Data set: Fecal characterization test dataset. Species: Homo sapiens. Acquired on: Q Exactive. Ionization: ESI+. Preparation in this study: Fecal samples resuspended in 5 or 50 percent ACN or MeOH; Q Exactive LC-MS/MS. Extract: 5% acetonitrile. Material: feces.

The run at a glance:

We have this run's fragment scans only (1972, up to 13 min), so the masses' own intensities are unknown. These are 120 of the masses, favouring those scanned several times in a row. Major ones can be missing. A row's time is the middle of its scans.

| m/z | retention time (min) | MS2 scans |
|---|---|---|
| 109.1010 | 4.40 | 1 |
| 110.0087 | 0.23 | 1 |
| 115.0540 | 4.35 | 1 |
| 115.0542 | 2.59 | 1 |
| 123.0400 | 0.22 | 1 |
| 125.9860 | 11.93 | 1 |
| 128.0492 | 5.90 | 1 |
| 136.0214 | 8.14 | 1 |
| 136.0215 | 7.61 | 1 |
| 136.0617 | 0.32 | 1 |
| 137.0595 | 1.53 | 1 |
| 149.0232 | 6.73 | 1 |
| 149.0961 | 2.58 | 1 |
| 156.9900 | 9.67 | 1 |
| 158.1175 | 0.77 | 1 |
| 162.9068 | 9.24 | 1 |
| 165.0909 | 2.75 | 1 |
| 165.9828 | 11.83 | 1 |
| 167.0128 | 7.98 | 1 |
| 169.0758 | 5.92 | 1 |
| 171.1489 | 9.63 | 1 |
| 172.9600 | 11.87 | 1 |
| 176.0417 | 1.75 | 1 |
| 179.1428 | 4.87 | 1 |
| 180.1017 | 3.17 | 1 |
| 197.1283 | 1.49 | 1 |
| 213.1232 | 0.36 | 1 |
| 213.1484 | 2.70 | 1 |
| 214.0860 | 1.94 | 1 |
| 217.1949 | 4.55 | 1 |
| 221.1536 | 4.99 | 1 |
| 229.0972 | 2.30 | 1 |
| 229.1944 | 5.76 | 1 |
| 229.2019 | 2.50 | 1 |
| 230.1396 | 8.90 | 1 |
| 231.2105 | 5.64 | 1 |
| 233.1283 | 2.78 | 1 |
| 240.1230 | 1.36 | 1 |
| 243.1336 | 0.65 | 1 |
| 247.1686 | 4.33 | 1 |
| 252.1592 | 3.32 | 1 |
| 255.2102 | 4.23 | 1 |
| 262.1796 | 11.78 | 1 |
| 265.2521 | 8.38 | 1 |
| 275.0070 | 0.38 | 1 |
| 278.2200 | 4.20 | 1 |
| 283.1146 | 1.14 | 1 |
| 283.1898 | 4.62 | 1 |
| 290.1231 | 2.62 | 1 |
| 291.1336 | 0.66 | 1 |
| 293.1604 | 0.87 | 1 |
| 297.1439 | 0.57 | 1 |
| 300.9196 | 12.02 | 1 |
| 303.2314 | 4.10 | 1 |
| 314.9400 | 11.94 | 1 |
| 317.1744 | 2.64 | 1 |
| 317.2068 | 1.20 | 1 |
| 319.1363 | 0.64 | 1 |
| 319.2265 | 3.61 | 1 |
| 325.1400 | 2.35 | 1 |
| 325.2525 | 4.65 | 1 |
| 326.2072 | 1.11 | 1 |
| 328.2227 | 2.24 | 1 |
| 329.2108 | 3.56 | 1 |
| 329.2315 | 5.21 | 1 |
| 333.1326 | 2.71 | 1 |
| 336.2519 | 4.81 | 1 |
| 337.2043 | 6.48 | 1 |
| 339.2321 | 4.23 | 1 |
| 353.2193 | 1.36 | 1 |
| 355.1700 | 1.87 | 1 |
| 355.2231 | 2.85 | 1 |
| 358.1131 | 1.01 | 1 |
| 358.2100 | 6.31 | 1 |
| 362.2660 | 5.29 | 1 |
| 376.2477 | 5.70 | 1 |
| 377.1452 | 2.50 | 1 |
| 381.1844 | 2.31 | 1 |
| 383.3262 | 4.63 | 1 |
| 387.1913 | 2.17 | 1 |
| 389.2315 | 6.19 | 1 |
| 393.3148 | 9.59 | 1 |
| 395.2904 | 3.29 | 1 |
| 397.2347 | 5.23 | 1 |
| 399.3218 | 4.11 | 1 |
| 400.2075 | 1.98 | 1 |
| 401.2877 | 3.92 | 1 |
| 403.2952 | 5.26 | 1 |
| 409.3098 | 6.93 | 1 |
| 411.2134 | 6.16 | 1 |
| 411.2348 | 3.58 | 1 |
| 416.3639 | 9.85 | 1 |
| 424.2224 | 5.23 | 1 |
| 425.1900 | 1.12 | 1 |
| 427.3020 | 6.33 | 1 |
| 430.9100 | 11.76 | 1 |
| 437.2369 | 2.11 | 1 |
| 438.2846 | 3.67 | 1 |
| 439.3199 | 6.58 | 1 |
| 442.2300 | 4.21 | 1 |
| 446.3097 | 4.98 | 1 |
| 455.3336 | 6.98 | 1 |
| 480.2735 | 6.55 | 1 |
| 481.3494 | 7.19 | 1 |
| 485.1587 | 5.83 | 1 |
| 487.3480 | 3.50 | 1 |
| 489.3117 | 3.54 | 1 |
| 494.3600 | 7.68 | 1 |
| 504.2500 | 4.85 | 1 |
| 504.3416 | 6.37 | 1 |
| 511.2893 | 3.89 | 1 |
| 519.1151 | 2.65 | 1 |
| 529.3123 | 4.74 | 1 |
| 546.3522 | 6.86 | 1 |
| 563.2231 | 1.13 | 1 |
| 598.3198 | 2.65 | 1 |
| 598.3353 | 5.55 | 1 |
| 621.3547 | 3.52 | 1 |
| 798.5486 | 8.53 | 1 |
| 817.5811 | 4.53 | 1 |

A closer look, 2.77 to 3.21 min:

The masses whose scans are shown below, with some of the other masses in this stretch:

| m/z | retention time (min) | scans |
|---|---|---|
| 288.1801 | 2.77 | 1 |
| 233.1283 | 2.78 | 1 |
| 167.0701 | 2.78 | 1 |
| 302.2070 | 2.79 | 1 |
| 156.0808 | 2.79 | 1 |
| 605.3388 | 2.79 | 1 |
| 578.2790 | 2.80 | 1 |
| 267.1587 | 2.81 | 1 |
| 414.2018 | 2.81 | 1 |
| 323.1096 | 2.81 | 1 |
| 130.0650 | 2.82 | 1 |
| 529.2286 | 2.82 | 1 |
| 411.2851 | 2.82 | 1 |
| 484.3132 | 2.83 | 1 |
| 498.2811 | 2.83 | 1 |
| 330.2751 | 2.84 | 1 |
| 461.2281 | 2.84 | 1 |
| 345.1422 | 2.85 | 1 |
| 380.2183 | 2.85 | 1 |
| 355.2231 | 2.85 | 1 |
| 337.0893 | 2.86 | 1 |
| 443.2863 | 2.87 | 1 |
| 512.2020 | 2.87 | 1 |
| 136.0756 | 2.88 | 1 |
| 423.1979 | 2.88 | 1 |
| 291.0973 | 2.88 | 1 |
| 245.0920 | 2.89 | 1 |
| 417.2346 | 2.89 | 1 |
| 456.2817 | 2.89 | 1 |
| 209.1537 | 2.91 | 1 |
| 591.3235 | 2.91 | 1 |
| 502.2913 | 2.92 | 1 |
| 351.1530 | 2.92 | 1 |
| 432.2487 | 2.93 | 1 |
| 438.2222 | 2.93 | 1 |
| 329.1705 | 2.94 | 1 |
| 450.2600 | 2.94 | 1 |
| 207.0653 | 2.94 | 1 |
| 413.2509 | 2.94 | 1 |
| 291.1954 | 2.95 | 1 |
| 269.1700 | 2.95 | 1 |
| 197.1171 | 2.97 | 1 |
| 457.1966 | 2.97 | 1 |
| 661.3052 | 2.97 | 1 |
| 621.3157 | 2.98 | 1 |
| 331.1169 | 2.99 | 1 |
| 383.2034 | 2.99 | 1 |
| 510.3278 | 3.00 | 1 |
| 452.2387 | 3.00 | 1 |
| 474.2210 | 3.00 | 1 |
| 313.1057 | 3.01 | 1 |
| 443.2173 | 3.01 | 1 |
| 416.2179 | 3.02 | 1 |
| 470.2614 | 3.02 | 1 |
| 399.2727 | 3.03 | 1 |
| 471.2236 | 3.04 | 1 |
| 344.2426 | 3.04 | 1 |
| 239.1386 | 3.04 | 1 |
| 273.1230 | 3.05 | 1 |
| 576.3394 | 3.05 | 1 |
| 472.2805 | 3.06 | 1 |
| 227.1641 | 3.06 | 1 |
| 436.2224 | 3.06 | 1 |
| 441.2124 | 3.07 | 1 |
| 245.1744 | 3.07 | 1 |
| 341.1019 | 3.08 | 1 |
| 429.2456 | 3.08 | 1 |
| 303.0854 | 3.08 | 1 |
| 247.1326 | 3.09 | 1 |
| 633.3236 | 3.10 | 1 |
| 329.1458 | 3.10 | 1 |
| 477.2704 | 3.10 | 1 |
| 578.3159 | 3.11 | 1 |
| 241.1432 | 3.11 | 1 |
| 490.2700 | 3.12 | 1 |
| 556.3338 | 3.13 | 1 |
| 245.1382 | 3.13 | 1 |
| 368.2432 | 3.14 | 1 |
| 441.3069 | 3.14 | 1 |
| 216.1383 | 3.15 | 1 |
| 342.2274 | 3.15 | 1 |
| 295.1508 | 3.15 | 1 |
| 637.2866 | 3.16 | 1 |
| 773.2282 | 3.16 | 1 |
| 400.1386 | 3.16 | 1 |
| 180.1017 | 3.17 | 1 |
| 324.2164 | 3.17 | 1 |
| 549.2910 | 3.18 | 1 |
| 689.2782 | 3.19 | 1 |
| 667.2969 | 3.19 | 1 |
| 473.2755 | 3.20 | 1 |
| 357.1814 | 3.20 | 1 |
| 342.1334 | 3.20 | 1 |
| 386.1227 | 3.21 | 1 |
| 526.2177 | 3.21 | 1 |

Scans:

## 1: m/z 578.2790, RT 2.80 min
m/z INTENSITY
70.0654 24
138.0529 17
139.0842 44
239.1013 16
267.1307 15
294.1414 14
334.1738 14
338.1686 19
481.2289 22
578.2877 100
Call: Small ions: 70.0654 C4H8N+.

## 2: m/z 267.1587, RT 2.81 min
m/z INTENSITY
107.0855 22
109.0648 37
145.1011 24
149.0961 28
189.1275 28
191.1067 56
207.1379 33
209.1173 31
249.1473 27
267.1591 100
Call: Level 4: C15H23O4+.
Peak assignments: 267.1591: C15H23O4+ (precursor); 209.1173: C12H17O3+ (C3H6O lost); 207.1379: C13H19O2+ (C2H4O2 lost); 191.1067: C12H15O2+ (C3H8O2 lost); 189.1275: C13H17O+ (C2H6O3 lost); 149.0961: C10H13O+; 145.1011: C11H13+; 109.0648: C7H9O+; 107.0855: C8H11+

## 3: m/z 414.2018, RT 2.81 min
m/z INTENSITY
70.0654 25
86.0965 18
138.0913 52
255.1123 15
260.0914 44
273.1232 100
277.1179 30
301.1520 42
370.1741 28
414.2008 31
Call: Small ions: 138.0913 C8H12NO+, 86.0965 C5H12N+, 70.0654 C4H8N+.

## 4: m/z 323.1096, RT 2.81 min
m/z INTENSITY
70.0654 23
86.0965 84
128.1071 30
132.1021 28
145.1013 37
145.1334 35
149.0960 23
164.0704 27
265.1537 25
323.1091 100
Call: Small ions: 149.0960 C10H13O+, 145.1334 C7H17N2O+, 145.1013 C11H13+, 132.1021 C6H14NO2+, 86.0965 C5H12N+, 70.0654 C4H8N+.

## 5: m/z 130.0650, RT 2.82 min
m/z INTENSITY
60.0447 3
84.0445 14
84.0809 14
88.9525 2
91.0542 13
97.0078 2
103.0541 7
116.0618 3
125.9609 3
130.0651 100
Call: Ion formula probably C9H8N+. May be an in-source fragment.

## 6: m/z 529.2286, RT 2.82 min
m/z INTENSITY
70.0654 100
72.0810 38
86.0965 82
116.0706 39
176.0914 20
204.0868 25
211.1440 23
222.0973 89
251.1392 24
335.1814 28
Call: Small ions: 116.0706 C5H10NO2+, 86.0965 C5H12N+, 72.0810 C4H10N+, 70.0654 C4H8N+. Tentative formulas, best first: C26H33N4O8+ 0.13.

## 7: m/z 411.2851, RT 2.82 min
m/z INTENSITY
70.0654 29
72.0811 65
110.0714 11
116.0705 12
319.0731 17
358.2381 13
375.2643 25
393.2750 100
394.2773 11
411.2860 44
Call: C22H39N2O5+; most likely C22H38N2O5 as [M+H]+. No structure assigned. Confidence 0.92.
Peak assignments: 411.2860: C22H39N2O5+ (precursor); 393.2750: C22H37N2O4+ (H2O lost); 375.2643: C22H35N2O3+ (2 H2O lost); 358.2381: C22H32NO3+ (2 H2O + NH3 lost); 116.0705: C5H10NO2+; 72.0811: C4H10N+; 70.0654: C4H8N+

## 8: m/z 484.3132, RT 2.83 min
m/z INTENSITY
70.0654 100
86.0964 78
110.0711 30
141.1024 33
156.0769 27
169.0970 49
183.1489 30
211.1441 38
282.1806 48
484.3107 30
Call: C23H42N5O6+; most likely C23H41N5O6 as [M+H]+. No structure assigned. Confidence 0.96. Likely class: Polypeptides.
Peak assignments: 484.3107: C23H42N5O6+ (precursor); 282.1806: C14H24N3O3+; 211.1441: C11H19N2O2+; 183.1489: C10H19N2O+; 169.0970: C8H13N2O2+; 156.0769: C6H10N3O2+; 141.1024: C7H13N2O+; 110.0711: C5H8N3+; 86.0964: C5H12N+; 70.0654: C4H8N+
Candidates for C23H41N5O6 [M+H]+, with the chance of each: CCC(C)C(N)C(=O)N1CCCC1C(=O)NC(C)C(=O)NC(C(=O)NC(C)C(=O)O)C(C)CC (in silico) 0.09; CCC(C)C(NC(=O)C(C)NC(=O)C1CCCN1C(=O)C(N)CC(C)C)C(=O)NC(C)C(=O)O (in silico) 0.03; none of these 0.88

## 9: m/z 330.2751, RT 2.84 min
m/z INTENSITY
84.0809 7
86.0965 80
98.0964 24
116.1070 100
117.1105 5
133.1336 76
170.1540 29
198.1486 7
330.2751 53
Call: C17H36N3O3+; most likely C17H35N3O3 as [M+H]+. No structure assigned. Confidence 0.98.
Peak assignments: 330.2751: C17H36N3O3+ (precursor); 198.1486: C11H20NO2+; 170.1540: C10H20NO+; 133.1336: C6H17N2O+; 116.1070: C6H14NO+; 98.0964: C6H12N+; 86.0965: C5H12N+; 84.0809: C5H10N+

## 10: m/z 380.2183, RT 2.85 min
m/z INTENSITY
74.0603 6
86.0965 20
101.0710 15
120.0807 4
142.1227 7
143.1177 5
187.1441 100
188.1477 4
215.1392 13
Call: C19H30N3O5+; most likely C19H29N3O5 as [M+H]+. No structure assigned. Confidence 1.00.
Peak assignments: 215.1392: C10H19N2O3+; 187.1441: C9H19N2O2+; 143.1177: C7H15N2O+; 142.1227: C8H16NO+; 120.0807: C8H10N+; 101.0710: C4H9N2O+; 86.0965: C5H12N+; 74.0603: C3H8NO+
Candidates for C19H29N3O5 [M+H]+, with the chance of each: Thr-Ile-Phe, CCC(C)C(NC(=O)C(N)C(C)O)C(=O)NC(Cc1ccccc1)C(=O)O 0.44; Thr-Leu-Phe, CC(C)CC(NC(=O)C(N)C(C)O)C(=O)NC(Cc1ccccc1)C(=O)O 0.07; none of these 0.49

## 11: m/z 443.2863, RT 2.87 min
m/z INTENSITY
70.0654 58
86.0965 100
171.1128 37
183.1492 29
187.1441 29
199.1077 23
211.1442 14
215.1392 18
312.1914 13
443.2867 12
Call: C21H39N4O6+; most likely C21H38N4O6 as [M+H]+. No structure assigned. Confidence 0.99.
Peak assignments: 443.2867: C21H39N4O6+ (precursor); 312.1914: C15H26N3O4+; 215.1392: C10H19N2O3+; 211.1442: C11H19N2O2+; 199.1077: C9H15N2O3+; 187.1441: C9H19N2O2+; 183.1492: C10H19N2O+; 171.1128: C8H15N2O2+; 86.0965: C5H12N+; 70.0654: C4H8N+

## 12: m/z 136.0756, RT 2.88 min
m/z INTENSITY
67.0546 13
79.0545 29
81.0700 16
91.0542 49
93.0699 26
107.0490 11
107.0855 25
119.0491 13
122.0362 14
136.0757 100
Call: The ion is C8H10NO+. Confidence 1.00.
Peak assignments: 136.0757: C8H10NO+ (precursor); 119.0491: C8H7O+ (NH3 lost); 107.0490: C7H7O+ (CH3N lost); 93.0699: C7H9+ (HNCO lost); 91.0542: C7H7+ (CH3NO lost); 81.0700: C6H9+ (C2HNO lost); 79.0545: C6H7+ (C2H3NO lost); 67.0546: C5H7+ (C3H3NO lost)

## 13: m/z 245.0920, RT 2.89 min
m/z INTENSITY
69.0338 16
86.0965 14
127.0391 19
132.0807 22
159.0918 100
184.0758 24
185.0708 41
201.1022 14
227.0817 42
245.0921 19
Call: The ion is C13H13N2O3+. Confidence 0.92.
Peak assignments: 245.0921: C13H13N2O3+ (precursor); 227.0817: C13H11N2O2+ (H2O lost); 201.1022: C12H13N2O+ (CO2 lost); 185.0708: C11H9N2O+ (C2H4O2 lost); 184.0758: C12H10NO+ (CH3NO2 lost); 159.0918: C10H11N2+ (C3H2O3 lost); 132.0807: C9H10N+; 127.0391: C6H7O3+; 69.0338: C4H5O+

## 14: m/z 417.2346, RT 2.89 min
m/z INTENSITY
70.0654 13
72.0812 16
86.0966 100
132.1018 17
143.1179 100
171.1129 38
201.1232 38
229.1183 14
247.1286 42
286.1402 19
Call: C18H33N4O7+; most likely C18H32N4O7 as [M+H]+. No structure assigned. Confidence 0.98. Likely class: Polypeptides.
Peak assignments: 286.1402: C12H20N3O5+; 247.1286: C10H19N2O5+; 229.1183: C10H17N2O4+; 201.1232: C9H17N2O3+; 171.1129: C8H15N2O2+; 143.1179: C7H15N2O+; 132.1018: C6H14NO2+; 86.0966: C5H12N+; 72.0812: C4H10N+; 70.0654: C4H8N+

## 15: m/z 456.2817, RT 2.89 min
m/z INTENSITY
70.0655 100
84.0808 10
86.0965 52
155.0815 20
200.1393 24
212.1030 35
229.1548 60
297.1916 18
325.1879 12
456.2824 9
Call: C21H38N5O6+; most likely C21H37N5O6 as [M+H]+. No structure assigned. Confidence 0.96. Likely class: Polypeptides.
Peak assignments: 456.2824: C21H38N5O6+ (precursor); 325.1879: C15H25N4O4+; 297.1916: C14H25N4O3+; 229.1548: C11H21N2O3+; 212.1030: C9H14N3O3+; 200.1393: C9H18N3O2+; 155.0815: C7H11N2O2+; 86.0965: C5H12N+; 84.0808: C5H10N+; 70.0655: C4H8N+

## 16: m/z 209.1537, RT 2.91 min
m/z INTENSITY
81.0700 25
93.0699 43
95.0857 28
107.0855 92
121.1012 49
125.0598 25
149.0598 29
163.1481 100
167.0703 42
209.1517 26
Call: The ion is C13H21O2+. Confidence 1.00.
Peak assignments: 209.1517: C13H21O2+ (precursor); 163.1481: C12H19+ (CH2O2 lost); 125.0598: C7H9O2+ (C6H12 lost); 121.1012: C9H13+ (C4H8O2 lost); 107.0855: C8H11+; 95.0857: C7H11+; 93.0699: C7H9+; 81.0700: C6H9+

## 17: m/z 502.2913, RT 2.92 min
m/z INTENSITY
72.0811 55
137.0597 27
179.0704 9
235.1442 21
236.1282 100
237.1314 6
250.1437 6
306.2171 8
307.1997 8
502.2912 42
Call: C27H40N3O6+; most likely C27H39N3O6 as [M+H]+. No structure assigned. Confidence 0.98. Likely class: Phenols.
Peak assignments: 502.2912: C27H40N3O6+ (precursor); 306.2171: C17H28N3O2+; 250.1437: C14H20NO3+; 236.1282: C13H18NO3+; 235.1442: C13H19N2O2+; 179.0704: C10H11O3+; 137.0597: C8H9O2+; 72.0811: C4H10N+
Candidates for C27H39N3O6 [M+H]+, with the chance of each: COc1cc(CCC(=O)NCCCCNCCCNC(=O)CCc2ccc(O)c(OC)c2)ccc1O (in silico) 0.16; COc1ccc(CCC(=O)NCCCCNCCCNC(=O)CCc2ccc(OC)c(O)c2)cc1O (in silico) 0.03; none of these 0.81

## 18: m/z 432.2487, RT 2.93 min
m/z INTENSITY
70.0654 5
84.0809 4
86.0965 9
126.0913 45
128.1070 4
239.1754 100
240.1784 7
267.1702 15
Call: The ion is C23H34N3O5+. Another ion of the same compound would help confirm this. Confidence 0.95.
Peak assignments: 267.1702: C14H23N2O3+; 239.1754: C13H23N2O2+; 128.1070: C7H14NO+; 126.0913: C7H12NO+; 86.0965: C5H12N+; 84.0809: C5H10N+; 70.0654: C4H8N+

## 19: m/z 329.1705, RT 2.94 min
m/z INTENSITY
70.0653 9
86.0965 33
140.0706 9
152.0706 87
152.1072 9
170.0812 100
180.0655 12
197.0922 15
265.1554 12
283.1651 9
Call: C15H25N2O6+; most likely C15H24N2O6 as [M+H]+. No structure assigned. Confidence 0.88. Likely class: Carboxylic acids and derivatives.
Peak assignments: 283.1651: C14H23N2O4+ (CH2O2 lost); 265.1554: C14H21N2O3+ (CH2O2 + H2O lost); 197.0922: C9H13N2O3+; 180.0655: C9H10NO3+; 170.0812: C8H12NO3+; 152.1072: C9H14NO+; 152.0706: C8H10NO2+; 140.0706: C7H10NO2+; 86.0965: C5H12N+; 70.0653: C4H8N+

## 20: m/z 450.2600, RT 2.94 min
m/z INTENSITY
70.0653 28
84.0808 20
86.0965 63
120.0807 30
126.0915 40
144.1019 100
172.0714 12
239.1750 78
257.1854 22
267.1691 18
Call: C23H36N3O6+; most likely C23H35N3O6 as [M+H]+. No structure assigned. Confidence 0.97.
Peak assignments: 267.1691: C14H23N2O3+; 257.1854: C13H25N2O3+; 239.1750: C13H23N2O2+; 172.0714: C6H10N3O3+; 144.1019: C7H14NO2+; 126.0915: C7H12NO+; 120.0807: C8H10N+; 86.0965: C5H12N+; 84.0808: C5H10N+; 70.0653: C4H8N+

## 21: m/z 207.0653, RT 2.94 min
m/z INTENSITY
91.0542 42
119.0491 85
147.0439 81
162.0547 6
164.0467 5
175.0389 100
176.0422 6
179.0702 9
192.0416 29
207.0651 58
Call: [M+H-H2O]+ of Sinapic acid (C11H12O5); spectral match. COc1cc(C=CC(=O)O)cc(OC)c1O.
Peak assignments: 207.0651: C11H11O4+ (precursor); 192.0416: C10H8O4+•; 179.0702: C10H11O3+ (CO lost); 175.0389: C10H7O3+ (CH4O lost); 147.0439: C9H7O2+ coumaroyl acylium; 119.0491: C8H7O+ (C3H4O3 lost); 91.0542: C7H7+ benzyl/tropylium

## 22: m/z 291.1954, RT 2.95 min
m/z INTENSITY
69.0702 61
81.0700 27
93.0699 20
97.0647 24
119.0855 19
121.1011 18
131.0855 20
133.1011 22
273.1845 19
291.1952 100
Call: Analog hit: FA 18:3;O2 | [M+H-H2O]+ | delta -2.0157 | -H2. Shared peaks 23, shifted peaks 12. Ion formula C18H27O3+. The scaffold is a hypothesis.
Peak assignments: 291.1952: C18H27O3+ (precursor); 273.1845: C18H25O2+ (H2O lost); 133.1011: C10H13+; 131.0855: C10H11+; 121.1011: C9H13+; 119.0855: C9H11+; 97.0647: C6H9O+; 93.0699: C7H9+; 81.0700: C6H9+; 69.0702: C5H9+

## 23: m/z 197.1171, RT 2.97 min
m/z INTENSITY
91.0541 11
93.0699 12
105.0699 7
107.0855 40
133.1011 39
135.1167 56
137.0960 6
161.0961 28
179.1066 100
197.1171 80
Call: Level 2: Loliolide | C11H16O3 | [M+H]+ | CC1(C)CC(O)CC2(C)OC(=O)C=C12.
Peak assignments: 197.1171: C11H17O3+ (precursor); 179.1066: C11H15O2+ (H2O lost); 161.0961: C11H13O+ (2 H2O lost); 137.0960: C9H13O+ (C2H4O2 lost); 135.1167: C10H15+ (CH2O3 lost); 133.1011: C10H13+ (CH2O2 + H2O lost); 107.0855: C8H11+ (C3H6O3 lost); 105.0699: C8H9+ (C3H8O3 lost); 93.0699: C7H9+; 91.0541: C7H7+

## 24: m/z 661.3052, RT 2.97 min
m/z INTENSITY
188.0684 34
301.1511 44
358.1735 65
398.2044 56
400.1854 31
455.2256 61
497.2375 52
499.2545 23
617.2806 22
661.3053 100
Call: C30H46N4NaO11+; most likely C30H46N4O11 as [M+Na]+. No structure assigned. Confidence 0.95. Likely class: Carboxylic acids and derivatives.
Peak assignments: 661.3053: C30H46N4NaO11+ (precursor); 398.2044: C20H29N3NaO4+; 358.1735: C17H25N3NaO4+; 188.0684: C9H11NNaO2+
Candidates for C30H46N4O11 [M+Na]+, with the chance of each: CC(C)CC(NC(=O)C(NCC(=O)C(O)C(O)C(O)CO)C(C)O)C(=O)NC(Cc1ccccc1)C(=O)N1CCCC1C(=O)O (in silico) 0.15; none of these 0.85

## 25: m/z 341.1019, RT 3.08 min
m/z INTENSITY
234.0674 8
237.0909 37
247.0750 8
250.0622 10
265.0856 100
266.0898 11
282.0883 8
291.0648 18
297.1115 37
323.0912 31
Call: C19H17O6+; most likely C19H16O6 as [M+H]+. No structure assigned. Confidence 0.96.
Peak assignments: 323.0912: C19H15O5+ (H2O lost); 297.1115: C18H17O4+ (CO2 lost); 291.0648: C18H11O4+; 265.0856: C17H13O3+ (C2H4O3 lost); 250.0622: C16H10O3+•; 247.0750: C17H11O2+ (C2H6O4 lost); 237.0909: C16H13O2+

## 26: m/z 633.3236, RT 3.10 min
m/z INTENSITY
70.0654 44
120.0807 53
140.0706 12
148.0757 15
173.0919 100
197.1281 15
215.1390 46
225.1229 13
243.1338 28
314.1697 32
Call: C30H45N6O9+; most likely C30H44N6O9 as [M+H]+. No structure assigned. Confidence 0.97. Likely class: Polypeptides.
Peak assignments: 243.1338: C11H19N2O4+; 225.1229: C11H17N2O3+; 215.1390: C10H19N2O3+; 197.1281: C10H17N2O2+; 173.0919: C7H13N2O3+; 148.0757: C9H10NO+; 140.0706: C7H10NO2+; 120.0807: C8H10N+; 70.0654: C4H8N+
Candidates for C30H44N6O9 [M+H]+, with the chance of each: CC(C)CC(NC(=O)C(N)CCC(=O)O)C(=O)NC(C)C(=O)NC(Cc1ccccc1)C(=O)N1CCCC1C(=O)NCC(=O)O (in silico) 0.17; none of these 0.83

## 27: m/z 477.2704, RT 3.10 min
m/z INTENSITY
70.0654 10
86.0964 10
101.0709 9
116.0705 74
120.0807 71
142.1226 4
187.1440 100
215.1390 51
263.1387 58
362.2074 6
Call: C24H37N4O6+; most likely C24H36N4O6 as [M+H]+. No structure assigned. Confidence 0.99. Likely class: Polypeptides.
Peak assignments: 362.2074: C19H28N3O4+; 263.1387: C14H19N2O3+; 215.1390: C10H19N2O3+; 187.1440: C9H19N2O2+; 142.1226: C8H16NO+; 120.0807: C8H10N+; 116.0705: C5H10NO2+; 101.0709: C4H9N2O+; 86.0964: C5H12N+; 70.0654: C4H8N+
Candidates for C24H36N4O6 [M+H]+, with the chance of each: CCC(C)C(NC(=O)C(N)C(C)O)C(=O)NC(Cc1ccccc1)C(=O)N1CCCC1C(=O)O (in silico) 0.19; CC(C)CC(NC(=O)C(N)C(C)O)C(=O)NC(Cc1ccccc1)C(=O)N1CCCC1C(=O)O (in silico) 0.03; none of these 0.78

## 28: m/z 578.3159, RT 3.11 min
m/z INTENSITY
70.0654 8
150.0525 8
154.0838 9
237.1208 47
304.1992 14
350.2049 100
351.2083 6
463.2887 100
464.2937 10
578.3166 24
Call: C26H45N5NaO8+; most likely C26H45N5O8 as [M+Na]+. No structure assigned. Confidence 0.96.
Peak assignments: 578.3166: C26H45N5NaO8+ (precursor); 463.2887: C22H40N4NaO5+; 350.2049: C16H29N3NaO4+; 304.1992: C15H27N3NaO2+; 237.1208: C10H18N2NaO3+; 154.0838: C6H13NNaO2+; 150.0525: C6H9NNaO2+; 70.0654: C4H8N+

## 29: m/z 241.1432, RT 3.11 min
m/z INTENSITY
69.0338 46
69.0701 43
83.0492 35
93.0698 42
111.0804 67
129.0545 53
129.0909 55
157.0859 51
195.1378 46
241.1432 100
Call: C13H21O4+; most likely C13H20O4 as [M+H]+. No structure assigned. Confidence 0.90.
Peak assignments: 241.1432: C13H21O4+ (precursor); 195.1378: C12H19O2+ (CH2O2 lost); 157.0859: C8H13O3+ (C5H8O lost); 129.0909: C7H13O2+; 129.0545: C6H9O3+; 111.0804: C7H11O+; 93.0698: C7H9+; 83.0492: C5H7O+; 69.0701: C5H9+; 69.0338: C4H5O+

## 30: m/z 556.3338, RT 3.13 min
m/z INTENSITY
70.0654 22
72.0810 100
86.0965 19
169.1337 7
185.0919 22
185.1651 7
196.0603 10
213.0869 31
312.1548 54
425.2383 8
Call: Appears at about the same time as scan 28, and together they fit one molecule, C26H45N5O8, as [M+Na]+ there and [M+H]+ here. The ion is then C26H46N5O8+.
Peak assignments: 425.2383: C20H33N4O6+; 312.1548: C14H22N3O5+; 213.0869: C9H13N2O4+; 196.0603: C9H10NO4+; 185.1651: C10H21N2O+; 185.0919: C8H13N2O3+; 169.1337: C9H17N2O+; 86.0965: C5H12N+; 72.0810: C4H10N+; 70.0654: C4H8N+

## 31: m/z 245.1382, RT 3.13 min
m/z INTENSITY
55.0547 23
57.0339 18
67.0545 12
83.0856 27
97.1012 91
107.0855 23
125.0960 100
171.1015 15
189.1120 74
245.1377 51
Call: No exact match. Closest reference: Diethyl 2-methyl-3-oxosuccinate, CCOC(=O)C(=O)C(C)C(=O)OCC ([M+H]+ 203.0914), shifted by +42.0470 (+C3H6). 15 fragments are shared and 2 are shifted. That gives C12H20O5 ([M+H]+). The link is tentative.
Peak assignments: 245.1377: C12H21O5+ (precursor); 189.1120: C9H17O4+ (C3H4O lost); 171.1015: C9H15O3+ (C3H6O2 lost); 125.0960: C8H13O+; 107.0855: C8H11+; 97.1012: C7H13+; 83.0856: C6H11+; 67.0545: C5H7+; 57.0339: C3H5O+; 55.0547: C4H7+

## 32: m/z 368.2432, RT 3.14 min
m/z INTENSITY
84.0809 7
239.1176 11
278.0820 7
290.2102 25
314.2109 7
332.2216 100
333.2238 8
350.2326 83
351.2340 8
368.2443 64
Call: C20H34NO5+; most likely C20H33NO5 as [M+H]+. No structure assigned. Confidence 0.89.
Peak assignments: 368.2443: C20H34NO5+ (precursor); 350.2326: C20H32NO4+ (H2O lost); 332.2216: C20H30NO3+ (2 H2O lost); 314.2109: C20H28NO2+ (3 H2O lost); 290.2102: C18H28NO2+ (C2H6O3 lost); 84.0809: C5H10N+
Candidates for C20H33NO5 [M+H]+, with the chance of each: CC1C(O)C=CC2CC(C(O)CCCCCCC(O)CC(=O)O)C=CN21 (in silico) 0.12; none of these 0.88

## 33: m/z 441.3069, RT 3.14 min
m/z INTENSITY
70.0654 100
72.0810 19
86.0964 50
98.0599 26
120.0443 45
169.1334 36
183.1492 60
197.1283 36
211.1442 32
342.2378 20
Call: C22H41N4O5+; most likely C22H40N4O5 as [M+H]+. No structure assigned. Confidence 1.00.
Peak assignments: 342.2378: C17H32N3O4+ (C5H9NO lost); 211.1442: C11H19N2O2+; 197.1283: C10H17N2O2+; 183.1492: C10H19N2O+; 169.1334: C9H17N2O+; 120.0443: C7H6NO+; 98.0599: C5H8NO+; 86.0964: C5H12N+; 72.0810: C4H10N+; 70.0654: C4H8N+

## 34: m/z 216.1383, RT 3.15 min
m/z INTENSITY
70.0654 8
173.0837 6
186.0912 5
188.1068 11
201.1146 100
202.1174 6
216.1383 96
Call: The ion is C14H18NO+. Confidence 1.00.
Peak assignments: 216.1383: C14H18NO+ (precursor); 201.1146: C13H15NO+•; 188.1068: C12H14NO+ (C2H4 lost); 186.0912: C12H12NO+ (C2H6 lost); 70.0654: C4H8N+

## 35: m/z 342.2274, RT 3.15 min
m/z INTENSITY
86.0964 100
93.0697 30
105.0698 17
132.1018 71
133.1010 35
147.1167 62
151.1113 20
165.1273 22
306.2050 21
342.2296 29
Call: C18H32NO5+; most likely C18H31NO5 as [M+H]+. No structure assigned. Confidence 0.83. Likely class: Carboxylic acids and derivatives.
Peak assignments: 342.2296: C18H32NO5+ (precursor); 306.2050: C18H28NO3+ (2 H2O lost); 165.1273: C11H17O+; 151.1113: C10H15O+; 147.1167: C11H15+; 133.1010: C10H13+; 132.1018: C6H14NO2+; 105.0698: C8H9+; 93.0697: C7H9+; 86.0964: C5H12N+

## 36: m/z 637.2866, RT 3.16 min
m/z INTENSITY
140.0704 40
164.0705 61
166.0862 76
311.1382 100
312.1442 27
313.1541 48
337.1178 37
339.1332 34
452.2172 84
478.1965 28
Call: C33H41N4O9+; most likely C33H40N4O9 as [M+H]+. No structure assigned. Confidence 0.91. Likely class: Tetrapyrroles and derivatives.
Peak assignments: 478.1965: C26H28N3O6+; 452.2172: C25H30N3O5+; 339.1332: C19H19N2O4+; 337.1178: C19H17N2O4+; 313.1541: C18H21N2O3+; 311.1382: C18H19N2O3+; 166.0862: C9H12NO2+; 164.0705: C9H10NO2+; 140.0704: C7H10NO2+
Candidates for C33H40N4O9 [M+H]+, with the chance of each: CC1=C(CCC(=O)O)C(=Cc2[nH]c(CC3NC(=O)C(C(O)CO)=C3C)c(C)c2CCC(=O)O)N=C1C=C1NC(=O)C(C)=C1CCO (in silico) 0.06; Cc1c(C=O)[nH]c(Cc2[nH]c3c(c2C)C(=O)C(C(=O)O)C3c2[nH]c(CC3NC(=O)C(CO)C3C)c(C)c2CCC(=O)O)c1CCO (in silico) 0.05; none of these 0.89

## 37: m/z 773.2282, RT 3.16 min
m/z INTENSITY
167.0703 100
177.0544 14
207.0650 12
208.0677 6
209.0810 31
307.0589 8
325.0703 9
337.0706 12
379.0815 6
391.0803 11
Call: The ion is C37H41O18+. Confidence 1.00. Likely class: Flavonoids.
Peak assignments: 391.0803: C22H15O7+; 379.0815: C21H15O7+; 337.0706: C19H13O6+; 325.0703: C18H13O6+; 307.0589: C18H11O5+; 209.0810: C11H13O4+; 207.0650: C11H11O4+; 177.0544: C10H9O3+; 167.0703: C9H11O3+

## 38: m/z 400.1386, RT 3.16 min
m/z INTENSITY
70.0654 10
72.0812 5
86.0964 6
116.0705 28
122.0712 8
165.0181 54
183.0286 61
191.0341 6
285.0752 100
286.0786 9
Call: C21H22NO7+; most likely C21H21NO7 as [M+H]+. No structure assigned. Confidence 0.91. Likely class: Flavonoids.
Peak assignments: 285.0752: C16H13O5+; 191.0341: C10H7O4+; 183.0286: C8H7O5+; 165.0181: C8H5O4+; 116.0705: C5H10NO2+; 86.0964: C5H12N+; 72.0812: C4H10N+; 70.0654: C4H8N+
Candidates for C21H21NO7 [M+H]+, with the chance of each: O=C1CC(c2ccc(O)cc2)Oc2cc(O)c(CN3CCCC3C(=O)O)c(O)c21 (in silico) 0.15; none of these 0.85

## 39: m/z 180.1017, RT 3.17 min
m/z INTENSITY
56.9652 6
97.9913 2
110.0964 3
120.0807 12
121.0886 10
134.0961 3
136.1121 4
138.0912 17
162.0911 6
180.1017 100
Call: The ion is C10H14NO2+. Confidence 0.99.
Peak assignments: 180.1017: C10H14NO2+ (precursor); 162.0911: C10H12NO+ (H2O lost); 138.0912: C8H12NO+ (C2H2O lost); 136.1121: C9H14N+ (CO2 lost); 134.0961: C9H12N+ (CH2O2 lost); 121.0886: C8H11N+•; 120.0807: C8H10N+ (C2H4O2 lost); 110.0964: C7H12N+ (C3H2O2 lost)

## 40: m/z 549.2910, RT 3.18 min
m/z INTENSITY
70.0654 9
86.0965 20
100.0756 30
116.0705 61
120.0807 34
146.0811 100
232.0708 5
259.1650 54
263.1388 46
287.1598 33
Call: C27H41N4O8+; most likely C27H40N4O8 as [M+H]+. No structure assigned. Confidence 0.97. Likely class: Carboxylic acids and derivatives.
Peak assignments: 287.1598: C13H23N2O5+; 263.1388: C14H19N2O3+; 259.1650: C12H23N2O4+; 232.0708: C11H10N3O3+; 146.0811: C6H12NO3+; 120.0807: C8H10N+; 116.0705: C5H10NO2+; 100.0756: C5H10NO+; 86.0965: C5H12N+; 70.0654: C4H8N+

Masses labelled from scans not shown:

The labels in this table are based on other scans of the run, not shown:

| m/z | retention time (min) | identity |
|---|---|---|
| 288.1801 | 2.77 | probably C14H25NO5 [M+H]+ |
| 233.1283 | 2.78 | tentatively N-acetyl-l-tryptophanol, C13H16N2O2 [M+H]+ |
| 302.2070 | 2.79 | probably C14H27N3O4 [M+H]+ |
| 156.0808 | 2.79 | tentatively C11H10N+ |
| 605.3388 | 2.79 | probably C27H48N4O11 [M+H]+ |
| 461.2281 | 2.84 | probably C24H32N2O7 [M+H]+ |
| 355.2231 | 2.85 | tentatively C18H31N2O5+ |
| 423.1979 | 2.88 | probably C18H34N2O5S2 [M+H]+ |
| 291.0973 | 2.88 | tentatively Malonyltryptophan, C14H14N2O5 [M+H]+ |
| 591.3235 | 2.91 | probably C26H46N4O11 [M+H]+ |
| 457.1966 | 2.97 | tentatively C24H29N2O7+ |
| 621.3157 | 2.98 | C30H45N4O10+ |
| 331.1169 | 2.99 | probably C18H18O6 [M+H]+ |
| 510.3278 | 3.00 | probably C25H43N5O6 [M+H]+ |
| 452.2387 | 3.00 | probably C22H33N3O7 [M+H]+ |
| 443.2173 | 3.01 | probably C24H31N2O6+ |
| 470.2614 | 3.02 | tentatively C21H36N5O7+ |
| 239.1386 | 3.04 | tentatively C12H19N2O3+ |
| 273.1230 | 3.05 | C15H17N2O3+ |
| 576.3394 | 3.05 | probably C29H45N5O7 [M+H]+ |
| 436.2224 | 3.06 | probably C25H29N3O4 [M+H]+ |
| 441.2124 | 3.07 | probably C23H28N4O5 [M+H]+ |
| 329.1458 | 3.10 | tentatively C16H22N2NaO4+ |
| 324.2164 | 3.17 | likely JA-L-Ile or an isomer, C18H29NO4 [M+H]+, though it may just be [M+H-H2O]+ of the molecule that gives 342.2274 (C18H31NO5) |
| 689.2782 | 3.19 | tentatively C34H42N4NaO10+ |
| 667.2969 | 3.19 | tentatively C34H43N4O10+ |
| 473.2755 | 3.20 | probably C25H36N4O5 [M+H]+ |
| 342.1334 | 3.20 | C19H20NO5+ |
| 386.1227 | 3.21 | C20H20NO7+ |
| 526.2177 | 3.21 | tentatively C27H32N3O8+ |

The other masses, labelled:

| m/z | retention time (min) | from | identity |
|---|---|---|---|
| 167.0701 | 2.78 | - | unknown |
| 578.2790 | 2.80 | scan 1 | unknown |
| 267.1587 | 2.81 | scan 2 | C15H23O4+ |
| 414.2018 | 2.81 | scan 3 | unknown |
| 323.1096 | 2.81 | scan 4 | unknown |
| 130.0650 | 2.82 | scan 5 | tentatively C9H8N+ |
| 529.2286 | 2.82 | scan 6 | unknown |
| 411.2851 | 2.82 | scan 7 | probably C22H38N2O5 [M+H]+ |
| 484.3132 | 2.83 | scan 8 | probably C23H41N5O6 [M+H]+ |
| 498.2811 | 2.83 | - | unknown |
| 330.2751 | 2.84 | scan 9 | probably C17H35N3O3 [M+H]+ |
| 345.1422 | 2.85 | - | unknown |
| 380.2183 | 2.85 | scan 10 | probably C19H29N3O5 [M+H]+ |
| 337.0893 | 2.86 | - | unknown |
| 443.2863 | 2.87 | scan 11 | probably C21H38N4O6 [M+H]+ |
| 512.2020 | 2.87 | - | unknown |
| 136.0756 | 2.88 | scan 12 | C8H10NO+ |
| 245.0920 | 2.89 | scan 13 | C13H13N2O3+ |
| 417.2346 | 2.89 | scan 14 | probably C18H32N4O7 [M+H]+ |
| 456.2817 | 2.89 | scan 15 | probably C21H37N5O6 [M+H]+ |
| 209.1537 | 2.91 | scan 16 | C13H21O2+ |
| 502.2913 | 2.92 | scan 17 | probably C27H39N3O6 [M+H]+ |
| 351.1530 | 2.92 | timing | probably [M+Na]+ of the molecule that gives 329.1705 (C15H24N2O6) |
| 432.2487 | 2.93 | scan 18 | probably C23H34N3O5+ |
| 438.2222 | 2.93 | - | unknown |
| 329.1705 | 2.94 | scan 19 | probably C15H24N2O6 [M+H]+ |
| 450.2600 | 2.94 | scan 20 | probably C23H35N3O6 [M+H]+ |
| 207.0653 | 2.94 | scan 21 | putatively Sinapic acid, C11H12O5 [M+H-H2O]+ |
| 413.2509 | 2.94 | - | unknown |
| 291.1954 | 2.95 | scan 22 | C18H27O3+ |
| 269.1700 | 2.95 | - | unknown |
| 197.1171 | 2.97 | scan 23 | putatively Loliolide, C11H16O3 [M+H]+ |
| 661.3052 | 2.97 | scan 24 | probably C30H46N4O11 [M+Na]+ |
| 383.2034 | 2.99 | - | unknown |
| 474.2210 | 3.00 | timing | probably [M+Na]+ of the molecule that gives 452.2387 (C22H33N3O7) |
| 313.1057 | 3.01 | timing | probably [M+H-H2O]+ of the molecule that gives 331.1169 (C18H18O6) |
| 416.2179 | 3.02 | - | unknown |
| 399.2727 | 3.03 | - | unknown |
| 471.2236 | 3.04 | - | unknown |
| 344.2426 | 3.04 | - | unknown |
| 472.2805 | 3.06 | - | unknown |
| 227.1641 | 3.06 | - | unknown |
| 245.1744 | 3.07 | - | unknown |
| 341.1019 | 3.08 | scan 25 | probably C19H16O6 [M+H]+ |
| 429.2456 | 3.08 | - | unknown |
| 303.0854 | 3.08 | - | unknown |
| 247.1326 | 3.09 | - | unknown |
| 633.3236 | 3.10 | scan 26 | probably C30H44N6O9 [M+H]+ |
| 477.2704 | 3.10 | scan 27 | probably C24H36N4O6 [M+H]+ |
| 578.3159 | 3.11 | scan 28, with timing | probably [M+Na]+ of the molecule that gives 556.3338 (C26H45N5O8) |
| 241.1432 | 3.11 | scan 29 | probably C13H20O4 [M+H]+ |
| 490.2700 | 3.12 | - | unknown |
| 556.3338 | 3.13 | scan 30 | probably C26H45N5O8 [M+H]+ |
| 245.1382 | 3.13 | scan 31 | probably C12H20O5 [M+H]+ |
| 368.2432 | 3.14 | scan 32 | probably C20H33NO5 [M+H]+ |
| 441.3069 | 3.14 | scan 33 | probably C22H40N4O5 [M+H]+ |
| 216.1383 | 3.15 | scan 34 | C14H18NO+ |
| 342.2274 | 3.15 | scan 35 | probably C18H31NO5 [M+H]+ |
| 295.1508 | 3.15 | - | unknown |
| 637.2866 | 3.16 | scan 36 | probably C33H40N4O9 [M+H]+ |
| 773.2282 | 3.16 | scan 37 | C37H41O18+ |
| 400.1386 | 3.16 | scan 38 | probably C21H21NO7 [M+H]+ |
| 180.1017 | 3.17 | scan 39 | C10H14NO2+ |
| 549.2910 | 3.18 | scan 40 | probably C27H40N4O8 [M+H]+ |
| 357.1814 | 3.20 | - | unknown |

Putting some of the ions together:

- At 2.94 min, 2 masses probably come from one molecule, C15H24N2O6: 329.1705 [M+H]+ and 351.1530 [M+Na]+.
- At 2.99 min, 2 masses probably come from one molecule, C18H18O6: 331.1169 [M+H]+ and 313.1057 [M+H-H2O]+.
- At 3.00 min, 2 masses probably come from one molecule, C22H33N3O7: 452.2387 [M+H]+ and 474.2210 [M+Na]+.
- At 3.13 min, 2 masses probably come from one molecule, C26H45N5O8: 556.3338 [M+H]+ and 578.3159 [M+Na]+.